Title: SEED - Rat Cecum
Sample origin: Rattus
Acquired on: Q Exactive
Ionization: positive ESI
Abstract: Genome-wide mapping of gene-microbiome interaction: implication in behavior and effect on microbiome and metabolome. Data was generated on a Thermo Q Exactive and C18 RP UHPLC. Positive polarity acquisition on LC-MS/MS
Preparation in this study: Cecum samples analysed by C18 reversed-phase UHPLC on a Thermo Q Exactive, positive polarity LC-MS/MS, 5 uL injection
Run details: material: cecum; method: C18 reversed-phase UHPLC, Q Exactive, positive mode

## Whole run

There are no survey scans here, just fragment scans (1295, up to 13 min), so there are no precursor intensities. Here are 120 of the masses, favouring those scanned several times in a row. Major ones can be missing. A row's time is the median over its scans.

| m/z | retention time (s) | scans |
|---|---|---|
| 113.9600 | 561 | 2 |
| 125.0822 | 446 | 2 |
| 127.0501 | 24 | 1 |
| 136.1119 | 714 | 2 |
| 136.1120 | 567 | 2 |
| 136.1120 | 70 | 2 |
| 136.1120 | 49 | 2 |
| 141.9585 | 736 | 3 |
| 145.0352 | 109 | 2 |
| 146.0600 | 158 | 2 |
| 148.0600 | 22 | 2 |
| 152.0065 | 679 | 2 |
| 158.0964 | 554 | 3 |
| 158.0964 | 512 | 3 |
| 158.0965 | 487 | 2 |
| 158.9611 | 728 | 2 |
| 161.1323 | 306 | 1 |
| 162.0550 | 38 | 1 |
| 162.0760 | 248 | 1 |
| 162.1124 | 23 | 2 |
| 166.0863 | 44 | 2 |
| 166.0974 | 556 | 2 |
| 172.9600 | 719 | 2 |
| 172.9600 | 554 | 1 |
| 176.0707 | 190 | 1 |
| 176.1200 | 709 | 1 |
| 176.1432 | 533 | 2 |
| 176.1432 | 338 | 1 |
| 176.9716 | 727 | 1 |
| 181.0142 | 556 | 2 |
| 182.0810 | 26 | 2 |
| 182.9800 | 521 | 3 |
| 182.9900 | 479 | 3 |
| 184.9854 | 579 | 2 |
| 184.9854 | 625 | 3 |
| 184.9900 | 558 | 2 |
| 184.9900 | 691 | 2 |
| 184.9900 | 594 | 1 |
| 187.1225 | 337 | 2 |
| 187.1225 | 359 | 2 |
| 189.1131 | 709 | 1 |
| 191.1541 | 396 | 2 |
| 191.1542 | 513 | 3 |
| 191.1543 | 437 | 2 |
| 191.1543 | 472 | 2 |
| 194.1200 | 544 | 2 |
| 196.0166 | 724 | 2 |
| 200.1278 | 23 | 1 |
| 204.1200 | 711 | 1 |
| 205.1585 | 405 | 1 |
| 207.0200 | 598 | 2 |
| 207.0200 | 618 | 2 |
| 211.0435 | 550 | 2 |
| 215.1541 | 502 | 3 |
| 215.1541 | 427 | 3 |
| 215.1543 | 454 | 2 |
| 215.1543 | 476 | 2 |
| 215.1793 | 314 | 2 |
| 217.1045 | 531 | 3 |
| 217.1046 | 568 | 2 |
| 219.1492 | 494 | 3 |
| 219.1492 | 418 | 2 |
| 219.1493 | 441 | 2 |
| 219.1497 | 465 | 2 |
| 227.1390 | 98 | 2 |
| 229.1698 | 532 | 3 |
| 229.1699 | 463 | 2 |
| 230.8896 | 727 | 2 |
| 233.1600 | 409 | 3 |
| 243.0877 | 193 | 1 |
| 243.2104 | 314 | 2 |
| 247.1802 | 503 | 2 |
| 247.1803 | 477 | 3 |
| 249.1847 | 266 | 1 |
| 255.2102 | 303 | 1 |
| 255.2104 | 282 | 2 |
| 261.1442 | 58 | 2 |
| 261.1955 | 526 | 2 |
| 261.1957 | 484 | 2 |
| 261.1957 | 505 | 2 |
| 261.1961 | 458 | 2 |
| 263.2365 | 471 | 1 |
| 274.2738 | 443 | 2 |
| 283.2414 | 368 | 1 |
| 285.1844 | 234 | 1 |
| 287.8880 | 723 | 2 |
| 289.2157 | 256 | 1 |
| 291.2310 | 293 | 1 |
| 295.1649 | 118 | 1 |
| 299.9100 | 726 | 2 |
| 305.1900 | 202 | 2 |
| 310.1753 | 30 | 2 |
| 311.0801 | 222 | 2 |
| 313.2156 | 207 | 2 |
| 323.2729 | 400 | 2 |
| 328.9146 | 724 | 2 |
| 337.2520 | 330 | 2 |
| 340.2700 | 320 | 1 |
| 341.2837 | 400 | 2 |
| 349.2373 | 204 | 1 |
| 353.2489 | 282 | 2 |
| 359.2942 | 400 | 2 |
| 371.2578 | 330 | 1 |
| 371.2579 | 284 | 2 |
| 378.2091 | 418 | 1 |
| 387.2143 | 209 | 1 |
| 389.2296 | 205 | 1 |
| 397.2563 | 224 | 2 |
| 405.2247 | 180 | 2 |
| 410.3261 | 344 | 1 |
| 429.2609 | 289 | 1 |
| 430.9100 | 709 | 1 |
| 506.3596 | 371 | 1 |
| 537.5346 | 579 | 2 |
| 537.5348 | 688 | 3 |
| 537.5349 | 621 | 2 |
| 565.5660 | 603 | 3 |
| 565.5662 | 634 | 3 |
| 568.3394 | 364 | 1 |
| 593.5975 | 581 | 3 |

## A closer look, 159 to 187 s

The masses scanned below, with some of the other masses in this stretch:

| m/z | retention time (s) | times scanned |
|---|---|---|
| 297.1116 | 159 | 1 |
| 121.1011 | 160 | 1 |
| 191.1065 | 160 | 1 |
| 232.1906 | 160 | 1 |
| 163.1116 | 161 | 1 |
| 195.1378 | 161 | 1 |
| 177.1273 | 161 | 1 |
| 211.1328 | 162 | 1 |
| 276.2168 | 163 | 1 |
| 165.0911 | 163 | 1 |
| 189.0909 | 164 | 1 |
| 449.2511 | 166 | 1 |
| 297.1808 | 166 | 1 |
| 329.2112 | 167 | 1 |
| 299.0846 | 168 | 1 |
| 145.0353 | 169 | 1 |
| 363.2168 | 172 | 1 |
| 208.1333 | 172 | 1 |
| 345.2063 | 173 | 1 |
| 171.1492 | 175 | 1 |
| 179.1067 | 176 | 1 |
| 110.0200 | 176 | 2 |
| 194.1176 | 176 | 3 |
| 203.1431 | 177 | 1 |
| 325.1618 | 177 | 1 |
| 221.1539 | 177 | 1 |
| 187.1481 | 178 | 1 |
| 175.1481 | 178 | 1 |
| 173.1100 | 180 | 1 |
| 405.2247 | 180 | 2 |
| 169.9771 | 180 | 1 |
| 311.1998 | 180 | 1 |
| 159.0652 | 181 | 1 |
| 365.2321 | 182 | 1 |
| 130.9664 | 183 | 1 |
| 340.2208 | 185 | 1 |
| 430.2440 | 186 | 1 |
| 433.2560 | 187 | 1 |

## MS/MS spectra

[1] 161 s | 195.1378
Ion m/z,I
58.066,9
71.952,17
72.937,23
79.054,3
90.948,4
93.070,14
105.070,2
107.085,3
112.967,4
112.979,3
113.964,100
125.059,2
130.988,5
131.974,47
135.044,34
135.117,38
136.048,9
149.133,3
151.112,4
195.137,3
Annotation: Likely formula C12H18O2 ([M+H]+, ion C12H19O2+). Some main peaks are unassigned, so the spectrum may be mixed.

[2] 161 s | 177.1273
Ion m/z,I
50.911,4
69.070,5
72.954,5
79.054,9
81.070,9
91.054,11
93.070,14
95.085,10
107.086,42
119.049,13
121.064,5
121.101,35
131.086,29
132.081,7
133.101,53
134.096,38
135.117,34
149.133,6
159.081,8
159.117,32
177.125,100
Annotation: Precursor loses H2O to 159.117, CO to 149.133, C2H2O to 135.117, C2H6O to 131.086. Fragments with one fitting formula: 159.117 C12H15+, 149.133 C11H17+, 135.117 C10H15+, 134.096 C9H12N+, 133.101 C10H13+, 132.081 C9H10N+, 131.086 C10H11+, 121.101 C9H13+, 107.086 C8H11+, 95.085 C7H11+, 93.070 C7H9+, 91.054 C7H7+, 81.070 C6H9+, 79.054 C6H7+, 69.070 C5H9+.

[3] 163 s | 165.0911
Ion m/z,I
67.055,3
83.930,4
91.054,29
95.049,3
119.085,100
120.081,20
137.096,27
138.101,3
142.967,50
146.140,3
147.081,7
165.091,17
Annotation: Precursor loses CO to 137.096, CH2O2 to 119.085. Fragments with one fitting formula: 137.096 C9H13O+, 120.081 C8H10N+, 119.085 C9H11+, 91.054 C7H7+.

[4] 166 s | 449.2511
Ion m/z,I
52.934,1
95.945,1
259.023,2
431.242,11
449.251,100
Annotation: Best ion formula, uncertain: C23H38NaO7+. This scan alone may not settle the call.

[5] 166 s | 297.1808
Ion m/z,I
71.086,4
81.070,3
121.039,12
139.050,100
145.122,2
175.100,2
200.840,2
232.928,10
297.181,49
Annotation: Likely formula C15H24N2O4 ([M+H]+, ion C15H25N2O4+). This scan alone may not settle the call. Confidence 0.77.
Peak formulas, by exact mass:
m/z 121.039 C6H5N2O+ loss of C9H20O3
m/z 139.050 C6H7N2O2+ loss of C9H18O2
m/z 297.181 C15H25N2O4+ precursor
Possible structures for C15H24N2O4 [M+H]+ (probability):
CCOC(=O)c1cnn(C)c1COC1CCCC(OC)C1: 10%
none of these: 90%

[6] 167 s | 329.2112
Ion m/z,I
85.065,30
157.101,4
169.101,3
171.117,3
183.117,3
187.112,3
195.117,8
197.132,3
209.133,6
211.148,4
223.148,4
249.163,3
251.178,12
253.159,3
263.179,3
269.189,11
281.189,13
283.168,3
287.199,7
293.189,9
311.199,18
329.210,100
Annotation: Likely formula C21H28O3 ([M+H]+, ion C21H29O3+). Confidence 0.83.
Peak formulas, by exact mass:
m/z 85.065 C5H9O+
m/z 157.101 C12H13+ loss of C9H16O3
m/z 169.101 C13H13+ loss of C8H16O3
m/z 171.117 C13H15+ loss of C8H14O3
m/z 183.117 C14H15+ loss of C7H14O3
m/z 187.112 C13H15O+ loss of C8H14O2
m/z 195.117 C15H15+ loss of C6H14O3
m/z 197.132 C15H17+ loss of C6H12O3
m/z 209.133 C16H17+ loss of C5H12O3
m/z 211.148 C16H19+ loss of C5H10O3
m/z 223.148 C17H19+ loss of C4H10O3
m/z 249.163 C19H21+
m/z 253.159 C18H21O+ loss of C3H8O2
m/z 263.179 C20H23+
m/z 269.189 C19H25O+ loss of C2H4O2
m/z 293.189 C21H25O+ loss of 2 H2O
m/z 329.210 C21H29O3+ precursor
Possible structures for C21H28O3 [M+H]+ (probability):
11-Ketoprogesterone, CC(=O)C1CCC2C3CCC4=CC(=O)CCC4(C)C3C(=O)CC12C: 35%
CC(=O)C1CCC2C3CC4OCC5(CCC(=O)C=C45)C3CCC12C: 7%
CC(=O)C1CCC2C3CCC4=CC(=O)CCC45COC(CC12C)C35: 6%
CC(=O)C1CC=C2C3CC=C4CC(=O)CCC4(C)C3CC(O)C21C: 4%
none of these: 48%

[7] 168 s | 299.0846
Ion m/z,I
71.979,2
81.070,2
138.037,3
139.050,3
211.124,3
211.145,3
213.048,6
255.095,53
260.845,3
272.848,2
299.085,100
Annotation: Candidate ion formulas, none certain: C16H15N2O2S+, score 0.69; C10H16N2NaO7+, score 0.31. If right, neutral C16H14N2O2S, [M+H]+. If C16H15N2O2S+: fragment formulas: 255.095 C15H15N2S+, 213.048 C12H9N2S+, 211.124 C14H15N2+, 139.050 C6H7N2O2+, 138.037 C7H8NS+, 81.070 C6H9+. Precursor loses CO2 to 255.095.

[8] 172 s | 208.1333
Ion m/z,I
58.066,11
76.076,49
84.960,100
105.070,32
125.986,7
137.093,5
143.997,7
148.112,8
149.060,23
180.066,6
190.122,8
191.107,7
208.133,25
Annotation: Best ion formula, uncertain: C12H18NO2+. Confidence 0.73. Class: Benzene and substituted derivatives.
Peak formulas, by exact mass:
m/z 58.066 C3H8N+ loss of C9H10O2
m/z 76.076 C3H10NO+ loss of C9H8O
m/z 105.070 C8H9+ loss of C4H9NO2
m/z 148.112 C10H14N+ loss of C2H4O2
m/z 149.060 C9H9O2+ loss of C3H9N
m/z 190.122 C12H16NO+ loss of H2O
m/z 191.107 C12H15O2+ loss of NH3
m/z 208.133 C12H18NO2+ precursor

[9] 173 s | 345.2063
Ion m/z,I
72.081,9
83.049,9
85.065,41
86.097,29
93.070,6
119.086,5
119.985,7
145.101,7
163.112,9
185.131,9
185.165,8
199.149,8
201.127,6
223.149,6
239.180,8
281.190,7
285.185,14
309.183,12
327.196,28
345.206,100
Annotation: Precursor loses H2O to 327.196, C2H4O2 to 285.185, CH2O2 + H2O to 281.190, C6H10O4 to 199.149. Fragments with one fitting formula: 145.101 C11H13+, 86.097 C5H12N+, 85.065 C5H9O+, 83.049 C5H7O+, 72.081 C4H10N+.

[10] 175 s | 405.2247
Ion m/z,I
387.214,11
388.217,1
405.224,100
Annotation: Likely formula C21H34O6 ([M+Na]+, ion C21H34NaO6+). Confidence 0.98.
Peak formulas, by exact mass:
m/z 387.214 C21H32NaO5+ loss of H2O
m/z 405.224 C21H34NaO6+ precursor
Possible structures for C21H34O6 [M+Na]+ (probability):
Sarcostin, CC(O)C1(O)CCC2(O)C3(O)CC=C4CC(O)CCC4(C)C3CC(O)C12C: 16%
CC(O)C1(O)CCC2(O)C3CC=C4CC(O)CCC4(C)C3C(O)C2(O)C1C: 3%
none of these: 81%

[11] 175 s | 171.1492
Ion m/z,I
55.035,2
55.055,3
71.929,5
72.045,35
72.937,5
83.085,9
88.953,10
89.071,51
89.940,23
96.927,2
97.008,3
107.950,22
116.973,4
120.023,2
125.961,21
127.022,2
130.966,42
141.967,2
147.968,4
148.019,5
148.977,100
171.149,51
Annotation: Best ion formula, uncertain: C9H19N2O+. Some main peaks are unassigned, so the spectrum may be mixed.

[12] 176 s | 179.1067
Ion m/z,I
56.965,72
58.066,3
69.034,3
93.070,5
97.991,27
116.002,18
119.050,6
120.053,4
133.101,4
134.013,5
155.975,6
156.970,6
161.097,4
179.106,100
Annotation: Ion formula C11H15O2+; adduct and structure open. This scan alone may not settle the call.

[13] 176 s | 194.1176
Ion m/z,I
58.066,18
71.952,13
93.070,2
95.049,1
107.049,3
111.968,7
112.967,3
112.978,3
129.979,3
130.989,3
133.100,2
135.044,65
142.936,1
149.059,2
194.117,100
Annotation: Likely formula C11H16NO2 ([M]+, ion C11H16NO2+). Confidence 0.80.
Peak formulas, by exact mass:
m/z 58.066 C3H8N+ loss of C8H8O2
m/z 107.049 C7H7O+ loss of C4H9NO
m/z 135.044 C8H7O2+ loss of C3H9N
m/z 194.117 C11H16NO2+ precursor
Possible structures for C11H16NO2 [M]+ (probability):
(4-carboxyphenyl)methyl-trimethylazanium, C[N+](C)(C)Cc1ccc(C(=O)O)cc1: 48%
(3-carboxyphenyl)methyl-trimethylazanium, C[N+](C)(C)Cc1cccc(C(=O)O)c1: 3%
none of these: 49%

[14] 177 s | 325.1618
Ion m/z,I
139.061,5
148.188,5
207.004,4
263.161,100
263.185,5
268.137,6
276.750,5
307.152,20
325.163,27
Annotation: Best ion formula, uncertain: C15H26NaO6+. Confidence 0.81.
Peak formulas, by exact mass:
m/z 263.161 C14H24NaO3+ loss of CH2O3
m/z 307.152 C15H24NaO5+ loss of H2O
m/z 325.163 C15H26NaO6+ precursor

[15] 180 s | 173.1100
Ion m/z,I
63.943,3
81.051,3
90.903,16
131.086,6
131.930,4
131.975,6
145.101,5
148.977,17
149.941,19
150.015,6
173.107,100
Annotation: Unassigned.

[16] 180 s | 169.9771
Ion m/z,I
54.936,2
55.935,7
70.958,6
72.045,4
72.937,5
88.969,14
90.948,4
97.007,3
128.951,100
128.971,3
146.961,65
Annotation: Reads as inorganic or metal-containing ion. Confidence 0.80.

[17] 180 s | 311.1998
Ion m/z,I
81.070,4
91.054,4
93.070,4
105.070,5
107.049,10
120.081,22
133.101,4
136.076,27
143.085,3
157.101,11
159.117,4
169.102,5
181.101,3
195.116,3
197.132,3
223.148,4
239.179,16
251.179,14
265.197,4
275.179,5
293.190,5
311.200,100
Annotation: Precursor loses H2O to 293.190, 2 H2O to 275.179, C2H4O2 to 251.179. Fragments with one fitting formula: 169.102 C13H13+, 159.117 C12H15+, 157.101 C12H13+, 143.085 C11H11+, 133.101 C10H13+, 120.081 C8H10N+, 107.049 C7H7O+, 105.070 C8H9+, 93.070 C7H9+, 91.054 C7H7+, 81.070 C6H9+.

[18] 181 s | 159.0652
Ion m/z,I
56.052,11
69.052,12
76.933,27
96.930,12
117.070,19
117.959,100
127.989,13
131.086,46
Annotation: Best ion formula, uncertain: C7H11O4+. This scan alone may not settle the call.

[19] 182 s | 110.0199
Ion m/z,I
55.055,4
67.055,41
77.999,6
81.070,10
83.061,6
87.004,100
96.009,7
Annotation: Reads as inorganic or metal-containing ion. This scan alone may not settle the call. Confidence 0.90.

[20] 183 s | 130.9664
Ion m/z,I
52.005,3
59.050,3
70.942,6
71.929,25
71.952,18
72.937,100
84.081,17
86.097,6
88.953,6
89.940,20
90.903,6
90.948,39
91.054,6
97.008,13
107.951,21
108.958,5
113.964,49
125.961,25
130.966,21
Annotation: Reads as inorganic or metal-containing ion. Confidence 0.80.

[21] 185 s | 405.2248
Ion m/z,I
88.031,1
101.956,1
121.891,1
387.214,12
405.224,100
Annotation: Likely formula C21H34O6 ([M+Na]+, ion C21H34NaO6+). Confidence 0.74.
Peak formulas, by exact mass:
m/z 387.214 C21H32NaO5+ loss of H2O
m/z 405.224 C21H34NaO6+ precursor
Possible structures for C21H34O6 [M+Na]+ (probability):
Stemphyloxin I, CCC(CO)C1C(C)(O)C(=O)C2CC(C)(O)CC(C)C2C1(C)C(=O)C=CO: 37%
Bicycloalternarene A, CC(C)=CCCC(C)(O)C(O)CCC(C)(O)C1CC2=C(CCC(O)C2=O)O1: 4%
none of these: 59%

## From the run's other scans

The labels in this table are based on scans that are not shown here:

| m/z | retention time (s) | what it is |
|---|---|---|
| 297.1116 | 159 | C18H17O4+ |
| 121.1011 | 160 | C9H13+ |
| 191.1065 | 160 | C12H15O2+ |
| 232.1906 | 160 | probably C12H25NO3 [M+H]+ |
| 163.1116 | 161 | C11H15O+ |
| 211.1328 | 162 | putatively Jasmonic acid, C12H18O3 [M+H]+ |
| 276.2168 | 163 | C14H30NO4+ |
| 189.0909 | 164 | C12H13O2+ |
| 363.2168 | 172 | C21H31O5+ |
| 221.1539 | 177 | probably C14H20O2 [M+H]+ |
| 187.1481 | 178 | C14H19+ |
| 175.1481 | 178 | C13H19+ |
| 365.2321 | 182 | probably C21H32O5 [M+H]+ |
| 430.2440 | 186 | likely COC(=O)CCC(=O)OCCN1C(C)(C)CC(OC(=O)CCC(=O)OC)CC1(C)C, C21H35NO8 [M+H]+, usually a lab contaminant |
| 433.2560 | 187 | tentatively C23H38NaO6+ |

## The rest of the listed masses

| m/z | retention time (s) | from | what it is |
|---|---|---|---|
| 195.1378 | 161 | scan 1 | probably C12H18O2 [M+H]+ (the spectrum may be mixed) |
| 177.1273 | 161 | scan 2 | unassigned |
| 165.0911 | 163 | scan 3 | unassigned |
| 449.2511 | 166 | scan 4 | tentatively C23H38NaO7+ |
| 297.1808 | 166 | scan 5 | probably C15H24N2O4 [M+H]+ |
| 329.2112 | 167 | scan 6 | probably C21H28O3 [M+H]+ |
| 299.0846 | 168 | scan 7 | unassigned |
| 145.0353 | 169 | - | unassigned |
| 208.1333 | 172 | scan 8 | tentatively C12H18NO2+ |
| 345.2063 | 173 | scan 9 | unassigned |
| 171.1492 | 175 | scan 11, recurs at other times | tentatively C9H19N2O+ (the spectrum may be mixed) (perhaps background, or a peak's tail) |
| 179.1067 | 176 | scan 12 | probably C11H15O2+ |
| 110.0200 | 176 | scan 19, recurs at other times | probably an inorganic or metal-containing ion (perhaps background, or a peak's tail) |
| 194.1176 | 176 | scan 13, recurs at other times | probably C11H16NO2 [M]+ (perhaps background, or a peak's tail) |
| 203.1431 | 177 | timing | probably [M+H-H2O]+ of the molecule that gives 221.1539 (C14H20O2) |
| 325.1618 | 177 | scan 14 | tentatively C15H26NaO6+ |
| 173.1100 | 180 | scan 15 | unassigned |
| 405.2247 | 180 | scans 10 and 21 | probably C21H34O6 [M+Na]+ |
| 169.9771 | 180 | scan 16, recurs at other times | probably an inorganic or metal-containing ion (perhaps background, or a peak's tail) |
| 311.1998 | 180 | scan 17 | unassigned |
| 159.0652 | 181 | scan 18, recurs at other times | tentatively C7H11O4+ (perhaps background, or a peak's tail) |
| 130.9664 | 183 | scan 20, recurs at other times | probably an inorganic or metal-containing ion (perhaps background, or a peak's tail) |
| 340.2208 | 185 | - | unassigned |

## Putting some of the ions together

- At 177 s, 2 masses probably come from one molecule, C14H20O2: 221.1539 [M+H]+ and 203.1431 [M+H-H2O]+.